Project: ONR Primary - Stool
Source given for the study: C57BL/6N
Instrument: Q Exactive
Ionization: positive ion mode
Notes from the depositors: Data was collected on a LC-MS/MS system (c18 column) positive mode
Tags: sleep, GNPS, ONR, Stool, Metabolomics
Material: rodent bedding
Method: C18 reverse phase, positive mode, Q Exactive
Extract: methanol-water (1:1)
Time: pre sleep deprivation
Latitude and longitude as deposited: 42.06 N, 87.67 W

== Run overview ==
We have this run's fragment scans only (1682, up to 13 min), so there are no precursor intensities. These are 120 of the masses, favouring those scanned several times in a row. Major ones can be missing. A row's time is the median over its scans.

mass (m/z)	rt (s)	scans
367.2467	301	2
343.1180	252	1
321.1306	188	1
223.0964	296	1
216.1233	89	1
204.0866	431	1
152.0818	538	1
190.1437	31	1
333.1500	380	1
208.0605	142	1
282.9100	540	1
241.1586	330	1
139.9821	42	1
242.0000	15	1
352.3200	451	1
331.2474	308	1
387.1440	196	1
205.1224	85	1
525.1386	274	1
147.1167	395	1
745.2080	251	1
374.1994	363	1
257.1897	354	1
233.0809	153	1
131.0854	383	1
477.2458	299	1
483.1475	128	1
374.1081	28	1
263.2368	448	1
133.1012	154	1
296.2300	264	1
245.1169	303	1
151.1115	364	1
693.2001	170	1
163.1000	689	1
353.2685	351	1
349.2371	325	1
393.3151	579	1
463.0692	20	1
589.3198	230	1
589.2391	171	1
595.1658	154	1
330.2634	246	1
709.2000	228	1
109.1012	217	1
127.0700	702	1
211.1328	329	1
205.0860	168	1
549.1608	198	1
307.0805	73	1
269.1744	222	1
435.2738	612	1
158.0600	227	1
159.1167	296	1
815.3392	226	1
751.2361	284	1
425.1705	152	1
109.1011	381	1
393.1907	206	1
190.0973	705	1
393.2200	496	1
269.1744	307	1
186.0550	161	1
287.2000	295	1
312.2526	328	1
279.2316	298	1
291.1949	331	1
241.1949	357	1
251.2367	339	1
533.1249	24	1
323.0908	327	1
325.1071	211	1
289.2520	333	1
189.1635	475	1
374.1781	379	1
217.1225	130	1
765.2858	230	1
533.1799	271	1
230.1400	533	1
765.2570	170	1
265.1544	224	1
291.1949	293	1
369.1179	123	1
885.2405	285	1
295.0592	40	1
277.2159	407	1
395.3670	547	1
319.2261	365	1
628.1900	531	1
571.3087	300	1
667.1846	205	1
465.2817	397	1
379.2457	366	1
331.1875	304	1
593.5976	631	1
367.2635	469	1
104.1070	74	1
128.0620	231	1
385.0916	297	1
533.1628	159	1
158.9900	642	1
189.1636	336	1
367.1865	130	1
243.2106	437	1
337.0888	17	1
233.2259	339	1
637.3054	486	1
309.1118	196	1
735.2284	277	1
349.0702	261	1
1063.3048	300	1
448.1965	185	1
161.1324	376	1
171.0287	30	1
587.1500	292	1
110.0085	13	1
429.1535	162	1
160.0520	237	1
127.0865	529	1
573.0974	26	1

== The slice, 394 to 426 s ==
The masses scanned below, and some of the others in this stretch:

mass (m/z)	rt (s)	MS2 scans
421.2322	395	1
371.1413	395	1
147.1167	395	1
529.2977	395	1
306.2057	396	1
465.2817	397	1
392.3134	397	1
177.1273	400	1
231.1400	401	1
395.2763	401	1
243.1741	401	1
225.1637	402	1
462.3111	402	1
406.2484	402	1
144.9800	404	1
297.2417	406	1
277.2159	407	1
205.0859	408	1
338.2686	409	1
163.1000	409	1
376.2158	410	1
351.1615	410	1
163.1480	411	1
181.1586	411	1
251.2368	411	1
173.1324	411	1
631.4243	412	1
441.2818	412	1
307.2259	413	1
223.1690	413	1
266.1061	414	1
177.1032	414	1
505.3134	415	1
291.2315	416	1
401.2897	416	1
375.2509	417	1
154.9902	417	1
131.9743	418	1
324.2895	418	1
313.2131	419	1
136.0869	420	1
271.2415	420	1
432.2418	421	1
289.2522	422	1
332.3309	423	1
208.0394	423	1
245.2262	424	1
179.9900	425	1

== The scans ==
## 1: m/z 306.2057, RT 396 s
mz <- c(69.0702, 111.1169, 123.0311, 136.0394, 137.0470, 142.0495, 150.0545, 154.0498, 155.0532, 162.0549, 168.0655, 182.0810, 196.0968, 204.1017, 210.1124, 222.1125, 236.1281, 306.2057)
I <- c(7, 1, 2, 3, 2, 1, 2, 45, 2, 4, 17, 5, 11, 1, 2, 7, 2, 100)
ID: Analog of 2-hydroxy-6,6a,8,10-tetramethyl-6,7,8,9,10,10a-hexahydroisochromeno[4,3-c]pyridin-1-one (CC1CC(C)C2c3c(ccn(O)c3=O)OC(C)C2(C)C1); mass difference +28.0313, +C2H4. (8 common, 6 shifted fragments) Ion C18H28NO3+, neutral C18H27NO3. The scaffold is a hypothesis.
Peak assignments:
  306.2057: C18H28NO3+ precursor
  236.1281: C13H18NO3+ (C5H10 lost)
  222.1125: C12H16NO3+ (C6H12 lost)
  210.1124: C11H16NO3+ (C7H12 lost)
  204.1017: C12H14NO2+
  196.0968: C10H14NO3+
  182.0810: C9H12NO3+
  168.0655: C8H10NO3+
  162.0549: C9H8NO2+
  154.0498: C7H8NO3+
  150.0545: C8H8NO2+
  136.0394: C7H6NO2+

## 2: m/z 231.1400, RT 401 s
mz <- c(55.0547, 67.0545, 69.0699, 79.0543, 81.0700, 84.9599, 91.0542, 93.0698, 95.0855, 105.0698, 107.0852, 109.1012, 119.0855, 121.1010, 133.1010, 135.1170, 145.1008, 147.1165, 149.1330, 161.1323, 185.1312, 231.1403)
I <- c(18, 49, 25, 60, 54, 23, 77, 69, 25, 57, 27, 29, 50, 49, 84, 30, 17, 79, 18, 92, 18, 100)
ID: By mass alone: 149.1330 C11H17+, 135.1170 C10H15+, 109.1012 C8H13+, 95.0855 C7H11+, 81.0700 C6H9+, 69.0699 C5H9+, 67.0545 C5H7+, 55.0547 C4H7+. No formula scored well. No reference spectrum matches.

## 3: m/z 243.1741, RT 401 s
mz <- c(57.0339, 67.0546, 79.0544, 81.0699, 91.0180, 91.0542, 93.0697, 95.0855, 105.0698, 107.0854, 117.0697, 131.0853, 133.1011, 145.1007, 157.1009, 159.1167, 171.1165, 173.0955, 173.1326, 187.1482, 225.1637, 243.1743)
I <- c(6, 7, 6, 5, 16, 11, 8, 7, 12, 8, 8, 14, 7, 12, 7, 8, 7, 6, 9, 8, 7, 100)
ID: A weak lead: FA 17:5, C17H24O2, [M+H-H2O]+.
Peak assignments:
  243.1743: C17H23O+ precursor
  225.1637: C17H21+ (H2O lost)
  187.1482: C14H19+ (C3H4O lost)
  173.1326: C13H17+ (C4H6O lost)
  173.0955: C12H13O+ (C5H10 lost)
  171.1165: C13H15+ (C4H8O lost)
  159.1167: C12H15+ (C5H8O lost)
  157.1009: C12H13+ (C5H10O lost)
  145.1007: C11H13+ (C6H10O lost)
  133.1011: C10H13+
  131.0853: C10H11+
  117.0697: C9H9+
  107.0854: C8H11+
  105.0698: C8H9+
  95.0855: C7H11+
  93.0697: C7H9+
  91.0542: C7H7+
  81.0699: C6H9+
  79.0544: C6H7+
  67.0546: C5H7+
  57.0339: C3H5O+

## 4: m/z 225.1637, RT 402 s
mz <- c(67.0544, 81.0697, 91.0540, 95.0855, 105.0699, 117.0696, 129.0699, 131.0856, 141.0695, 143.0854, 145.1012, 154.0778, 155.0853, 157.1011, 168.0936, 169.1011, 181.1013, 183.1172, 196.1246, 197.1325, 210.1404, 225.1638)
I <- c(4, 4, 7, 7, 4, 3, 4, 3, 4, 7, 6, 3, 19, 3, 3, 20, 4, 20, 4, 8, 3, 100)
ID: Appears at about the same time as scan 3, and together they fit one molecule, C17H24O2, as [M+H-H2O]+ there and [M+H-2H2O]+ here. So this ion is probably C17H21+.
Peak assignments:
  225.1638: C17H21+ precursor
  210.1404: C16H18+•
  197.1325: C15H17+ (C2H4 lost)
  196.1246: C15H16+•
  183.1172: C14H15+ (C3H6 lost)
  181.1013: C14H13+ (C3H8 lost)
  169.1011: C13H13+ (C4H8 lost)
  168.0936: C13H12+•
  157.1011: C12H13+ (C5H8 lost)
  155.0853: C12H11+ (C5H10 lost)
  154.0778: C12H10+•
  145.1012: C11H13+ (C6H8 lost)
  143.0854: C11H11+ (C6H10 lost)
  141.0695: C11H9+ (C6H12 lost)
  131.0856: C10H11+ (C7H10 lost)
  129.0699: C10H9+ (C7H12 lost)
  117.0696: C9H9+
  105.0699: C8H9+
  95.0855: C7H11+
  91.0540: C7H7+
  81.0697: C6H9+
  67.0544: C5H7+

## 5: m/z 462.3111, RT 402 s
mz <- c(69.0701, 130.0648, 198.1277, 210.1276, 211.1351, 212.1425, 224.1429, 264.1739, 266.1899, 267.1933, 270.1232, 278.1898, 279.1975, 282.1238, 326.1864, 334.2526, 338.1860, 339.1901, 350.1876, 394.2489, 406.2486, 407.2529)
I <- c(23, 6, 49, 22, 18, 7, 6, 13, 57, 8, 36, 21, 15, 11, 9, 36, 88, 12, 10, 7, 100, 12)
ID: [M+H]+ of echinulin (C29H39N3O2); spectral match. C=CC(C)(C)c1[nH]c2c(CC=C(C)C)cc(CC=C(C)C)cc2c1CC1NC(=O)C(C)NC1=O.
Peak assignments:
  406.2486: C25H32N3O2+ (C4H8 lost)
  394.2489: C24H32N3O2+ (C5H8 lost)
  338.1860: C20H24N3O2+
  334.2526: C24H32N+
  326.1864: C19H24N3O2+
  282.1238: C16H16N3O2+
  279.1975: C20H25N+•
  278.1898: C20H24N+
  270.1232: C15H16N3O2+
  266.1899: C19H24N+
  264.1739: C19H22N+
  224.1429: C16H18N+
  212.1425: C15H18N+
  211.1351: C15H17N+•
  210.1276: C15H16N+
  198.1277: C14H16N+
  130.0648: C9H8N+ indolylmethyl (quinolinium)

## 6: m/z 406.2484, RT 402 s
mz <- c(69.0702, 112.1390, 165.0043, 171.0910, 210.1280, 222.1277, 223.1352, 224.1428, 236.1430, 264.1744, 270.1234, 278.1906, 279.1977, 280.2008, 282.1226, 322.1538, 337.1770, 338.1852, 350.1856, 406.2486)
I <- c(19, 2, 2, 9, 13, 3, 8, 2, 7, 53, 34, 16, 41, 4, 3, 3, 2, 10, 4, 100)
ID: The ion is C25H32N3O2+. Class: Carboxylic acids and derivatives.
Peak assignments:
  406.2486: C25H32N3O2+ precursor
  350.1856: C21H24N3O2+ (C4H8 lost)
  338.1852: C20H24N3O2+ (C5H8 lost)
  322.1538: C19H20N3O2+ (C6H12 lost)
  282.1226: C16H16N3O2+
  279.1977: C20H25N+•
  278.1906: C20H24N+
  270.1234: C15H16N3O2+
  264.1744: C19H22N+
  236.1430: C17H18N+
  224.1428: C16H18N+
  223.1352: C16H17N+•
  222.1277: C16H16N+
  210.1280: C15H16N+
  171.0910: C11H11N2+
  69.0702: C5H9+

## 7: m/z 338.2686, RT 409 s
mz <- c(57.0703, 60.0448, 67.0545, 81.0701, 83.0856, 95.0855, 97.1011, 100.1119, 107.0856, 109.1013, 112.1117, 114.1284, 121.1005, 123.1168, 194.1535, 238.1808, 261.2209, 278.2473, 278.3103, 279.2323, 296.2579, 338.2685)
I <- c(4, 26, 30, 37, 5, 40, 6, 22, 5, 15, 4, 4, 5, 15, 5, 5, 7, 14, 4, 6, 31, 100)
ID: The ion is C20H36NO3+.
Peak assignments:
  338.2685: C20H36NO3+ precursor
  296.2579: C18H34NO2+ (C2H2O lost)
  279.2323: C18H31O2+ (C2H5NO lost)
  278.2473: C18H32NO+ (C2H4O2 lost)
  261.2209: C18H29O+ (C2H7NO2 lost)
  238.1808: C14H24NO2+
  194.1535: C12H20NO+
  123.1168: C9H15+
  121.1005: C9H13+
  114.1284: C7H16N+
  112.1117: C7H14N+
  109.1013: C8H13+
  107.0856: C8H11+
  100.1119: C6H14N+
  97.1011: C7H13+
  95.0855: C7H11+
  83.0856: C6H11+
  81.0701: C6H9+
  67.0545: C5H7+
  60.0448: C2H6NO+
  57.0703: C4H9+

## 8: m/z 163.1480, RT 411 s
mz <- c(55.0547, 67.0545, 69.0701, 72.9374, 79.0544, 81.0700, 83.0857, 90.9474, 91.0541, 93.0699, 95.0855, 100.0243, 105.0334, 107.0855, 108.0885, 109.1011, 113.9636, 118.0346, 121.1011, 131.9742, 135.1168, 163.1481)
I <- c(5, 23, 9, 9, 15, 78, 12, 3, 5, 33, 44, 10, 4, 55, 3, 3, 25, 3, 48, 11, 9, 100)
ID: The ion is C12H19+.
Peak assignments:
  163.1481: C12H19+ precursor
  135.1168: C10H15+ (C2H4 lost)
  121.1011: C9H13+ (C3H6 lost)
  109.1011: C8H13+ (C4H6 lost)
  107.0855: C8H11+ (C4H8 lost)
  95.0855: C7H11+ (C5H8 lost)
  93.0699: C7H9+ (C5H10 lost)
  91.0541: C7H7+ (C5H12 lost)
  83.0857: C6H11+ (C6H8 lost)
  81.0700: C6H9+ (C6H10 lost)
  79.0544: C6H7+ (C6H12 lost)
  69.0701: C5H9+ (C7H10 lost)
  67.0545: C5H7+ (C7H12 lost)
  55.0547: C4H7+

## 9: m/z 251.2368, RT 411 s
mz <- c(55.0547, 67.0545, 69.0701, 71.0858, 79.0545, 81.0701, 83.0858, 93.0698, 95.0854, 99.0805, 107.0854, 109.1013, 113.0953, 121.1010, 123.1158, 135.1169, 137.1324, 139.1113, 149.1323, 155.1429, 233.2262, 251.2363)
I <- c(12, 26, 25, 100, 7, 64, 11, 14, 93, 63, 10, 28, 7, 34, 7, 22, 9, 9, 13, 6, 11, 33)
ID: The ion is C17H31O+.
Peak assignments:
  251.2363: C17H31O+ precursor
  233.2262: C17H29+ (H2O lost)
  155.1429: C10H19O+ (C7H12 lost)
  149.1323: C11H17+
  139.1113: C9H15O+
  137.1324: C10H17+
  135.1169: C10H15+
  121.1010: C9H13+
  113.0953: C7H13O+
  109.1013: C8H13+
  107.0854: C8H11+
  99.0805: C6H11O+
  95.0854: C7H11+
  93.0698: C7H9+
  83.0858: C6H11+
  81.0701: C6H9+
  79.0545: C6H7+
  71.0858: C5H11+
  69.0701: C5H9+
  67.0545: C5H7+
  55.0547: C4H7+

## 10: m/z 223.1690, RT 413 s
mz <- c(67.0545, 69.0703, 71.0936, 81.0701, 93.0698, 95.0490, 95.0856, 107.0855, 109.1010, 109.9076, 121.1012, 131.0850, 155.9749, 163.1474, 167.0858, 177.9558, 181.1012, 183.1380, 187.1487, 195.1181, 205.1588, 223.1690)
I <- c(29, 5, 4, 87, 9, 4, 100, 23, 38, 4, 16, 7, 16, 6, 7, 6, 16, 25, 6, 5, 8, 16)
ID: The ion is C14H23O2+.
Peak assignments:
  223.1690: C14H23O2+ precursor
  205.1588: C14H21O+ (H2O lost)
  187.1487: C14H19+ (2 H2O lost)
  183.1380: C11H19O2+ (C3H4 lost)
  163.1474: C12H19+ (C2H4O2 lost)
  121.1012: C9H13+
  109.1010: C8H13+
  107.0855: C8H11+
  95.0856: C7H11+
  95.0490: C6H7O+
  93.0698: C7H9+
  81.0701: C6H9+
  69.0703: C5H9+
  67.0545: C5H7+

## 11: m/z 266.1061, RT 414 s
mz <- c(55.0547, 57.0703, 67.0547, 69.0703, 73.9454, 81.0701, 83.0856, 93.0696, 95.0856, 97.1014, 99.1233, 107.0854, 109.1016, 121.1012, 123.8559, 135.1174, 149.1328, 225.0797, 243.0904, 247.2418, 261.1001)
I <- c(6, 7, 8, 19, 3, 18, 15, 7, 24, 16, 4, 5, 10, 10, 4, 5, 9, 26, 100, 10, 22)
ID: By mass alone: 149.1328 C11H17+, 121.1012 C9H13+, 109.1016 C8H13+, 107.0854 C8H11+, 97.1014 C7H13+, 95.0856 C7H11+, 93.0696 C7H9+, 83.0856 C6H11+, 81.0701 C6H9+, 69.0703 C5H9+, 67.0547 C5H7+, 57.0703 C4H9+, 55.0547 C4H7+. No formula scored well. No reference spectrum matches.

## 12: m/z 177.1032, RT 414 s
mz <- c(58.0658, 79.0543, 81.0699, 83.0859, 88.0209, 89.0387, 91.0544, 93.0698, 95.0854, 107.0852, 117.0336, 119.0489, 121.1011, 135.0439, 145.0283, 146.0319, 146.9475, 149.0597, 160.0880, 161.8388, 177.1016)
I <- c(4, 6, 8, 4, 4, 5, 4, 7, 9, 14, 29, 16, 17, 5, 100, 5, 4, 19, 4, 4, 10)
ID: By mass alone: 121.1011 C9H13+, 107.0852 C8H11+, 95.0854 C7H11+, 93.0698 C7H9+, 81.0699 C6H9+, 79.0543 C6H7+. No formula scored well. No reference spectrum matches.

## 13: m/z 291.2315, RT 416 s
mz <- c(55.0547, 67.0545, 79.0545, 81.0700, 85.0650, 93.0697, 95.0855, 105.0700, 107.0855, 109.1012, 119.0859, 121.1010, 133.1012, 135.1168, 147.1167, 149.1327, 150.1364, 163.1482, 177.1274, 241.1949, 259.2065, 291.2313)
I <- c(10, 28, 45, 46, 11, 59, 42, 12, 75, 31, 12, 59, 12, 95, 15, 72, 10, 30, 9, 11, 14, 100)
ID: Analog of FA 18:4 ethyl ester; mass difference -14.0157, -CH2. 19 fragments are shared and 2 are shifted. Ion C19H31O2+, neutral C19H30O2. Most simply one CH2 fewer (demethylated form or lower homolog), position undetermined. The link is tentative.
Peak assignments:
  291.2313: C19H31O2+ precursor
  259.2065: C18H27O+ (CH4O lost)
  241.1949: C18H25+
  177.1274: C12H17O+
  163.1482: C12H19+
  149.1327: C11H17+
  147.1167: C11H15+
  135.1168: C10H15+
  133.1012: C10H13+
  121.1010: C9H13+
  119.0859: C9H11+
  109.1012: C8H13+
  107.0855: C8H11+
  105.0700: C8H9+
  95.0855: C7H11+
  93.0697: C7H9+
  85.0650: C5H9O+
  81.0700: C6H9+
  79.0545: C6H7+
  67.0545: C5H7+
  55.0547: C4H7+

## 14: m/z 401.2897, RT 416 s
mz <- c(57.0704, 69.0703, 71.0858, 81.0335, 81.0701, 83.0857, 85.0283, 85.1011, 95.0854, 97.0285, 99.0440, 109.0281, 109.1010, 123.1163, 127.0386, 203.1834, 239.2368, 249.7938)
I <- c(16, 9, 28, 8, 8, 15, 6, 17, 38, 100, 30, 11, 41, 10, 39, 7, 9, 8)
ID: The ion is C22H41O6+.
Peak assignments:
  239.2368: C16H31O+
  127.0386: C6H7O3+
  123.1163: C9H15+
  109.1010: C8H13+
  109.0281: C6H5O2+
  99.0440: C5H7O2+
  97.0285: C5H5O2+
  95.0854: C7H11+
  85.1011: C6H13+
  85.0283: C4H5O2+
  83.0857: C6H11+
  81.0701: C6H9+
  81.0335: C5H5O+
  71.0858: C5H11+
  69.0703: C5H9+
  57.0704: C4H9+

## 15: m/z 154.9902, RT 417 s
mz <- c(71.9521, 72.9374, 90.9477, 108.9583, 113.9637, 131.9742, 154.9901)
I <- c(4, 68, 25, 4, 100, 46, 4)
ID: Reads as inorganic or metal-containing ion.

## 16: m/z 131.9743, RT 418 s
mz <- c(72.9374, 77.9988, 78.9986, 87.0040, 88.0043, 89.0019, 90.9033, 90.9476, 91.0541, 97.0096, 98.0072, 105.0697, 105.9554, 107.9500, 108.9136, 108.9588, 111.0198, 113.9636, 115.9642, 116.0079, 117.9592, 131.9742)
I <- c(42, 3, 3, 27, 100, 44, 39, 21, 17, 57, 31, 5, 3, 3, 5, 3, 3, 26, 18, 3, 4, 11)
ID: Mass differences fit H2O to 113.9636. No formula scored well. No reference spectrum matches.

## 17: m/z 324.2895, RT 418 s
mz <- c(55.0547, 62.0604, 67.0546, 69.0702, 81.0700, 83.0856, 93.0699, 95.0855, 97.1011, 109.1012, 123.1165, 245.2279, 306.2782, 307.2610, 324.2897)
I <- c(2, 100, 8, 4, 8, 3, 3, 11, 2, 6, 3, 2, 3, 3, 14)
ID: Lipid NAE 18:2 (C20H37NO2, [M+H]+); chains and positions are not fixed.
Peak assignments:
  324.2897: C20H38NO2+ precursor
  109.1012: C8H13+
  95.0855: C7H11+
  81.0700: C6H9+
  67.0546: C5H7+
  62.0604: C2H8NO+

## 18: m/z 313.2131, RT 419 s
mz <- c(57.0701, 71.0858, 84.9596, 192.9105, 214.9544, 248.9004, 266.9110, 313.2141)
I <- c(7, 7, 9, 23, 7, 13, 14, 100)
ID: The ion is C19H30NaO2+. This ion alone may not settle the call.

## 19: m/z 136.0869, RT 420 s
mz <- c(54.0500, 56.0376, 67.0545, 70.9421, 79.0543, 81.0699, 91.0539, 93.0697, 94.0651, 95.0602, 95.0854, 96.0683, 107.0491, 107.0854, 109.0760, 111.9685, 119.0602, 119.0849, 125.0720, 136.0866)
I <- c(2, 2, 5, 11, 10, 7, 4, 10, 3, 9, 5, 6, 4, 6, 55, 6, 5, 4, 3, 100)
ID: The ion is C7H10N3+.
Peak assignments:
  136.0866: C7H10N3+ precursor
  119.0602: C7H7N2+ (NH3 lost)
  109.0760: C6H9N2+ (HCN lost)
  95.0602: C5H7N2+ (C2H3N lost)
  94.0651: C6H8N+ (CH2N2 lost)
  81.0699: C6H9+ (CHN3 lost)
  79.0543: C6H7+ (CH3N3 lost)
  67.0545: C5H7+ (C2H3N3 lost)

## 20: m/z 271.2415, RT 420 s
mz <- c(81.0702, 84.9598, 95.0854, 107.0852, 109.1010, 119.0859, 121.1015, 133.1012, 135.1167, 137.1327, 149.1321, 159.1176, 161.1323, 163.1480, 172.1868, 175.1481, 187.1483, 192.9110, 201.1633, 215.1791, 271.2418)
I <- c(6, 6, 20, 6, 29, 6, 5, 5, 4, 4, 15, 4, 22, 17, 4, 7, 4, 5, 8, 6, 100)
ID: The ion is C20H31+.
Peak assignments:
  271.2418: C20H31+ precursor
  215.1791: C16H23+ (C4H8 lost)
  201.1633: C15H21+ (C5H10 lost)
  187.1483: C14H19+ (C6H12 lost)
  175.1481: C13H19+ (C7H12 lost)
  163.1480: C12H19+
  161.1323: C12H17+
  159.1176: C12H15+
  149.1321: C11H17+
  137.1327: C10H17+
  135.1167: C10H15+
  133.1012: C10H13+
  121.1015: C9H13+
  119.0859: C9H11+
  109.1010: C8H13+
  107.0852: C8H11+
  95.0854: C7H11+
  81.0702: C6H9+
Chance of each structure:
  mestanolone m, CC12CCC(O)CC1CCC1C2CCC2(C)C1CCC2(C)O as [M+H-2H2O]+ 6%
  Sandaracopimarinol, C=CC1(C)C=C2CCC3C(C)(CO)CCCC3(C)C2CC1 as [M+H-H2O]+ 5%
  not listed 89%

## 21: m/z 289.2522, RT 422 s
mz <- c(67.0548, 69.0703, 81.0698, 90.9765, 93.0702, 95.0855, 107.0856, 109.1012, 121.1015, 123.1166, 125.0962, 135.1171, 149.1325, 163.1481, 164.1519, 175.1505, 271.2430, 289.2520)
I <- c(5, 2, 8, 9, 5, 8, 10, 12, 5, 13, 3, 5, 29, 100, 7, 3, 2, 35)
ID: The ion is C20H33O+.
Peak assignments:
  289.2520: C20H33O+ precursor
  163.1481: C12H19+
  149.1325: C11H17+
  135.1171: C10H15+
  123.1166: C9H15+
  121.1015: C9H13+
  109.1012: C8H13+
  107.0856: C8H11+
  95.0855: C7H11+
  93.0702: C7H9+
  81.0698: C6H9+
  67.0548: C5H7+

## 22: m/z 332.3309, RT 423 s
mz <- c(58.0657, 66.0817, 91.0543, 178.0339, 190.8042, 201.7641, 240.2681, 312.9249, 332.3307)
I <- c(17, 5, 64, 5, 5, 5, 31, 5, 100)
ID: Benzyl-dimethyl-tetradecylammonium, CCCCCCCCCCCCCC[N+](C)(C)Cc1ccccc1 or a close isomer (C23H42N, [M]+).
Peak assignments:
  332.3307: C23H42N+ precursor
  240.2681: C16H34N+ (C7H8 lost)
  91.0543: C7H7+
  58.0657: C3H8N+

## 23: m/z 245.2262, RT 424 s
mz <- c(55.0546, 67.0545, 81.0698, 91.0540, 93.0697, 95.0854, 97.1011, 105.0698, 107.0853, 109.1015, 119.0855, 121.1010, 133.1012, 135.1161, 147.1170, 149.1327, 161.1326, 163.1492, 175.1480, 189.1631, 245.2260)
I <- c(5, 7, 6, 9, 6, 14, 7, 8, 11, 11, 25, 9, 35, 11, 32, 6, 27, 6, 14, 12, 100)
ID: The ion is C18H29+.
Peak assignments:
  245.2260: C18H29+ precursor
  189.1631: C14H21+ (C4H8 lost)
  175.1480: C13H19+ (C5H10 lost)
  161.1326: C12H17+ (C6H12 lost)
  149.1327: C11H17+ (C7H12 lost)
  147.1170: C11H15+ (C7H14 lost)
  135.1161: C10H15+
  133.1012: C10H13+
  121.1010: C9H13+
  119.0855: C9H11+
  109.1015: C8H13+
  107.0853: C8H11+
  105.0698: C8H9+
  97.1011: C7H13+
  95.0854: C7H11+
  93.0697: C7H9+
  91.0540: C7H7+
  81.0698: C6H9+
  67.0545: C5H7+
  55.0546: C4H7+

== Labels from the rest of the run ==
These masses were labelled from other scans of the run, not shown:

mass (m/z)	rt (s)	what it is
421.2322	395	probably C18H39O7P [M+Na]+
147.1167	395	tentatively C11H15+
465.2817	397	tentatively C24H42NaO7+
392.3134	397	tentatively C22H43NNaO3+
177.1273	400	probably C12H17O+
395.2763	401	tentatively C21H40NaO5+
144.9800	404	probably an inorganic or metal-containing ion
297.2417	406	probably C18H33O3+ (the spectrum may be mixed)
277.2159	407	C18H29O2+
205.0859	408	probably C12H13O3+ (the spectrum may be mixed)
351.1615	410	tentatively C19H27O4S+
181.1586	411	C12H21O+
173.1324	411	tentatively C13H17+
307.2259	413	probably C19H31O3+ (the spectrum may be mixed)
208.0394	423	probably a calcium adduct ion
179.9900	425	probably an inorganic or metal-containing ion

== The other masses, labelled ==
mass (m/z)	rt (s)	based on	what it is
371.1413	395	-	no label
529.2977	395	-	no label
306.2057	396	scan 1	C18H28NO3+
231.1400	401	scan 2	no label
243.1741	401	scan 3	tentatively FA 17:5, C17H24O2 [M+H-H2O]+
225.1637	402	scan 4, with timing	probably [M+H-2H2O]+ of the molecule that gives 243.1741 (tentatively FA 17:5)
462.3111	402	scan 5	putatively echinulin, C29H39N3O2 [M+H]+
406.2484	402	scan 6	C25H32N3O2+
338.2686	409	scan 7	C20H36NO3+
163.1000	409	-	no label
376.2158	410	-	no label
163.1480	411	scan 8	C12H19+
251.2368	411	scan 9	C17H31O+
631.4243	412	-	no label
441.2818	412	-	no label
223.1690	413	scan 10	C14H23O2+
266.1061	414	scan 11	no label
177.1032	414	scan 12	no label
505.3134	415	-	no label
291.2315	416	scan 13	C19H31O2+
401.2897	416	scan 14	C22H41O6+
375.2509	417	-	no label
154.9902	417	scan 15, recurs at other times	probably an inorganic or metal-containing ion (perhaps background, or a peak's tail)
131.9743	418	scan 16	no label
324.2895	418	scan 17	NAE 18:2, C20H37NO2 [M+H]+
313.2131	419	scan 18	probably C19H30NaO2+
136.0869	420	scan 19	C7H10N3+
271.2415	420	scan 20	C20H31+
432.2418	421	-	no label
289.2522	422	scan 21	C20H33O+
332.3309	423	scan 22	Benzyl-dimethyl-tetradecylammonium or an isomer, C23H42N [M]+, usually a lab contaminant
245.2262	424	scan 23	C18H29+

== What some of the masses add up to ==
- At 401 s, 2 masses probably come from one molecule, tentatively FA 17:5 (C17H24O2): 243.1741 [M+H-H2O]+ and 225.1637 [M+H-2H2O]+.